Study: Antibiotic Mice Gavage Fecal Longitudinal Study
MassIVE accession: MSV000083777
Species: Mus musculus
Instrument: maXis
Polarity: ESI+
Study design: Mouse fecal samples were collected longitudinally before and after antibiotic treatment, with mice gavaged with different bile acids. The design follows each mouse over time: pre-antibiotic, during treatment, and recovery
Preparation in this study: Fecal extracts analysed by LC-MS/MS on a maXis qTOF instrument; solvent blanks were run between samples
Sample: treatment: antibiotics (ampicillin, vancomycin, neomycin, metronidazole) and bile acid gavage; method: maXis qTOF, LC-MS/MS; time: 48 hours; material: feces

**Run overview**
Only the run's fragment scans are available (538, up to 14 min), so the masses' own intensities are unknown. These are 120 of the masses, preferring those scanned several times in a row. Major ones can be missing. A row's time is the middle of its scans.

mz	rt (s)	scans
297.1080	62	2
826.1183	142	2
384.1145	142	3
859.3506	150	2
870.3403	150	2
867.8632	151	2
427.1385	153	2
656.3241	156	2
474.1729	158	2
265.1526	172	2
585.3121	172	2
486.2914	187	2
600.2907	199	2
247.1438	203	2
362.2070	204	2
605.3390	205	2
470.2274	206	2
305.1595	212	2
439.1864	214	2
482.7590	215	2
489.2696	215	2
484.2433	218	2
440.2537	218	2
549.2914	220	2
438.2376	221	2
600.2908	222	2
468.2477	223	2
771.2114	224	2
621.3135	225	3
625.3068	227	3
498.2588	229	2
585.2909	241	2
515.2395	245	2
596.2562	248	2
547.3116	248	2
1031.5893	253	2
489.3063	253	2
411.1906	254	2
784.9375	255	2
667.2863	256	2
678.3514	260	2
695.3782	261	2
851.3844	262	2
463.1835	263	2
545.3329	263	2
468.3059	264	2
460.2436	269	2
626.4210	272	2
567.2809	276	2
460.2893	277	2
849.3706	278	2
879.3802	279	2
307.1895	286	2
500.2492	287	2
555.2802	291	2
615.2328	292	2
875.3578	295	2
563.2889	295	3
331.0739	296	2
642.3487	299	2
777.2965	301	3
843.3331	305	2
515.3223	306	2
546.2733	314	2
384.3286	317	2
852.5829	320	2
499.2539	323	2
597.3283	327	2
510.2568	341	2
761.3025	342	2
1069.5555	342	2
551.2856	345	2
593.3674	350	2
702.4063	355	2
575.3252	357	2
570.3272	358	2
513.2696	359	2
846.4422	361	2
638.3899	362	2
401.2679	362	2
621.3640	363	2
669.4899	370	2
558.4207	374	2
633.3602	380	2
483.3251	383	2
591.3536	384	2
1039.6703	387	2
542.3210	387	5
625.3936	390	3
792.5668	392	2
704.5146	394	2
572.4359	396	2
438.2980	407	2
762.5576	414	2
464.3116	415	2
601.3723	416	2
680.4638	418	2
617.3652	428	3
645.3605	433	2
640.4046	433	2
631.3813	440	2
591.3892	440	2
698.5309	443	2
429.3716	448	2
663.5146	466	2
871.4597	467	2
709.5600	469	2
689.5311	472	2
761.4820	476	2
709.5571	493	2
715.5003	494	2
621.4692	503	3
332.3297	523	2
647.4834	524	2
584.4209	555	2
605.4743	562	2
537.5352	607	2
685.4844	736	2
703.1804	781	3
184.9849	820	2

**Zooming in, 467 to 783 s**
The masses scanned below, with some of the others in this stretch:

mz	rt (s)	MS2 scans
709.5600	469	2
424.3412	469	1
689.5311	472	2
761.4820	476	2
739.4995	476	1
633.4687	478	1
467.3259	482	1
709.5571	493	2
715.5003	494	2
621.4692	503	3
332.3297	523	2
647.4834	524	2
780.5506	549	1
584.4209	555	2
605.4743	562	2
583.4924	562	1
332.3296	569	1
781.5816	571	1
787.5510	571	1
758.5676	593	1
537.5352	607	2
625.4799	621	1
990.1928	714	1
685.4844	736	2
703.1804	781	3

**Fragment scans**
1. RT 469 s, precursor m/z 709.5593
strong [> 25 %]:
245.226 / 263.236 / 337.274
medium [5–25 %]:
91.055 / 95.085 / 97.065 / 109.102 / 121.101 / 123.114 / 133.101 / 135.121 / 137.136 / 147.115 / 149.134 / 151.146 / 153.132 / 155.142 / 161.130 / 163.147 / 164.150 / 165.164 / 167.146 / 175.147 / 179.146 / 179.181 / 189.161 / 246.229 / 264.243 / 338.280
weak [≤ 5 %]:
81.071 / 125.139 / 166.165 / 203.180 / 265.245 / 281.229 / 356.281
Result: Composition C42H77O8+; not identified further.
Peak assignments: 81.071 C6H9+; 95.085 C7H11+; 97.065 C6H9O+; 109.102 C8H13+; 121.101 C9H13+; 133.101 C10H13+; 163.147 C12H19+; 165.164 C12H21+; 175.147 C13H19+; 245.226 C18H29+; 263.236 C18H31O+; 337.274 C21H37O3+

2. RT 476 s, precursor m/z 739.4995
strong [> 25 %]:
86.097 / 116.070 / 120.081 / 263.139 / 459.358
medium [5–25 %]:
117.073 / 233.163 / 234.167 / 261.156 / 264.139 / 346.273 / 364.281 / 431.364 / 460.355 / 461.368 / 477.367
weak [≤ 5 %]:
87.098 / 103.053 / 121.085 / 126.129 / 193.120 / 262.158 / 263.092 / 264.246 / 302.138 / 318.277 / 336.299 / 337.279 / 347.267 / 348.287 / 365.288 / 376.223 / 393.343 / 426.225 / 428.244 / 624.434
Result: Likely formula C42H66N4O7 ([M+H]+, ion C42H67N4O7+).
Peak assignments: 86.097 C5H12N+; 116.070 C5H10NO2+; 120.081 C8H10N+; 263.139 C14H19N2O3+; 264.139 C18H18NO+; 336.299 C20H38N3O+; 346.273 C22H36NO2+; 364.281 C17H38N3O5+; 431.364 C27H47N2O2+; 459.358 C28H47N2O3+; 461.368 C23H49N4O5+; 477.367 C28H49N2O4+; 624.434 C37H58N3O5+

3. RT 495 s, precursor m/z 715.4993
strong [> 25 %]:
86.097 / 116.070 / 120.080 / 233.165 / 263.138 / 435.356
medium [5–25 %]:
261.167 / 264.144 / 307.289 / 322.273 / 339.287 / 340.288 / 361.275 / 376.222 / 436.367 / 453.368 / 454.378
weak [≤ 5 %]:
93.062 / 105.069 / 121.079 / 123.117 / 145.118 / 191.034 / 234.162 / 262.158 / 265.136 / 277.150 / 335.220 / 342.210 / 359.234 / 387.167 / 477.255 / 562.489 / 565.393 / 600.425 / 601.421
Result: Likely formula C40H66N4O7 ([M+H]+, ion C40H67N4O7+). Likely class: Polypeptides.
Peak assignments: 86.097 C5H12N+; 116.070 C5H10NO2+; 120.080 C8H10N+; 233.165 C14H21N2O+; 262.158 C19H20N+; 263.138 C14H19N2O3+; 277.150 C10H21N4O5+; 322.273 C20H36NO2+; 376.222 C20H30N3O4+; 435.356 C26H47N2O3+; 436.367 C29H46N3+; 453.368 C26H49N2O4+; 454.378 C29H48N3O+; 565.393 C30H53N4O6+

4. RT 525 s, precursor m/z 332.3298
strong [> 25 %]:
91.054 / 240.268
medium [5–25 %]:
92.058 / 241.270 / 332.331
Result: Benzyl-dimethyl-tetradecylammonium, CCCCCCCCCCCCCC[N+](C)(C)Cc1ccccc1 or a close isomer (C23H42N, [M]+). Likely class: Benzene and substituted derivatives.
Peak assignments: 91.054 C7H7+; 240.268 C16H34N+; 332.331 C23H42N+ precursor

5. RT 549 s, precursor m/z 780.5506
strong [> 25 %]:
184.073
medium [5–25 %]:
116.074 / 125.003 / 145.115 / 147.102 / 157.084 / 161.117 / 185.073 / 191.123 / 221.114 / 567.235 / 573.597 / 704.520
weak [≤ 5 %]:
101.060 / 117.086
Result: Ion formula probably C42H80NNaO8P+. This ion alone may not settle the call.
Peak assignments: 101.060 C5H9O2+; 147.102 C7H15O3+; 161.117 C8H17O3+; 221.114 C11H18NaO3+; 573.597 C40H77O+

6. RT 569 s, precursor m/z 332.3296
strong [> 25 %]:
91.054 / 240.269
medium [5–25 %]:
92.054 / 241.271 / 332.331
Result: Benzyl-dimethyl-tetradecylammonium, CCCCCCCCCCCCCC[N+](C)(C)Cc1ccccc1 or a close isomer (C23H42N, [M]+).
Peak assignments: 91.054 C7H7+; 240.269 C16H34N+; 332.331 C23H42N+ precursor

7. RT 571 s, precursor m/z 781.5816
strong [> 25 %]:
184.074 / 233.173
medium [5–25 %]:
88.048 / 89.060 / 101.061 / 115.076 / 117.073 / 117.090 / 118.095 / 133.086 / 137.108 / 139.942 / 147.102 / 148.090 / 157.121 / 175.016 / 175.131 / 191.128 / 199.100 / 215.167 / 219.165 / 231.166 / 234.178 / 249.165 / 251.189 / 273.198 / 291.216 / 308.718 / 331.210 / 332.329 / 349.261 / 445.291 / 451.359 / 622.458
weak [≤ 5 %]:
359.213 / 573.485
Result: By mass alone: 137.108 C8H13N2+, 133.086 C6H13O3+, 89.060 C4H9O2+. No formula scored well. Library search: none.

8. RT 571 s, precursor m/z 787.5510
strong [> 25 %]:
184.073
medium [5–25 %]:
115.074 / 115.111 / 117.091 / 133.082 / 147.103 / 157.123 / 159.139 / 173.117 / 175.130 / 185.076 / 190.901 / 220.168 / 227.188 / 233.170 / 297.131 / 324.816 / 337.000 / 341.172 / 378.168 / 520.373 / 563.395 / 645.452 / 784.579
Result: By mass alone: 157.123 C9H17O2+, 117.091 C6H13O2+. No formula scored well. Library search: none.

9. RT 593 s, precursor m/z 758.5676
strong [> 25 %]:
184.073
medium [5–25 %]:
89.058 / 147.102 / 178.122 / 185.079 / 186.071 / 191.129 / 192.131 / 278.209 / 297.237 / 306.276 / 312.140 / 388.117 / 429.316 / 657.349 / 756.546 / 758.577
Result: Fragments are those of a phosphatidylcholine. Mass fits PC 34:2, C42H80NO8P, as [M+H]+.
Peak assignments: 147.102 C7H15O3+; 178.122 C11H16NO+; 184.073 C5H15NO4P+; 758.577 C42H81NO8P+ precursor

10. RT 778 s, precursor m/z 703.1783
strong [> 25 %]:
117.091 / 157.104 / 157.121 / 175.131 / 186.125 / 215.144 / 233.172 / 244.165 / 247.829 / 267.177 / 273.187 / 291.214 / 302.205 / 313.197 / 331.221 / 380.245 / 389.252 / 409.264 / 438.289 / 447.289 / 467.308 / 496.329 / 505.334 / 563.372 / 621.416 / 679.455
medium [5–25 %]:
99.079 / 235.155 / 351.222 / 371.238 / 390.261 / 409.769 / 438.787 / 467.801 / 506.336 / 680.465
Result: By mass alone: 117.091 C6H13O2+. No formula scored well. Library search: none.

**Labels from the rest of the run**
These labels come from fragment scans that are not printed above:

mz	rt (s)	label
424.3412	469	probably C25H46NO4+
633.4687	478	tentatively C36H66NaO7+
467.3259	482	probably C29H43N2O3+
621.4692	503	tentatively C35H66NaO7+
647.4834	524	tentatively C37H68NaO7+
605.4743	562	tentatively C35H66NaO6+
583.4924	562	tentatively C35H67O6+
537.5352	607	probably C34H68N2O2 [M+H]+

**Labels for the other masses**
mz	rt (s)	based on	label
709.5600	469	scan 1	C42H77O8+
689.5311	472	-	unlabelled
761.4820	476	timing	probably [M+Na]+ of the molecule that gives 739.4995 (C42H66N4O7)
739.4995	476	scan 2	probably C42H66N4O7 [M+H]+
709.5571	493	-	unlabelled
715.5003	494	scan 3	probably C40H66N4O7 [M+H]+
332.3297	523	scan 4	Benzyl-dimethyl-tetradecylammonium or an isomer, C23H42N [M]+, usually a lab contaminant
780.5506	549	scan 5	tentatively C42H80NNaO8P+
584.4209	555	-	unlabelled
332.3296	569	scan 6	Benzyl-dimethyl-tetradecylammonium or an isomer, C23H42N [M]+, usually a lab contaminant
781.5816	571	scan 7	unlabelled
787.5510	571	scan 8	unlabelled
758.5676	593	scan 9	PC 34:2, C42H80NO8P [M+H]+
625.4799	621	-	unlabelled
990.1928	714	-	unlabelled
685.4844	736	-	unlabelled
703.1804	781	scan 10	unlabelled

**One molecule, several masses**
- At 476 s, 2 masses probably come from one molecule, C42H66N4O7: 739.4995 [M+H]+ and 761.4820 [M+Na]+.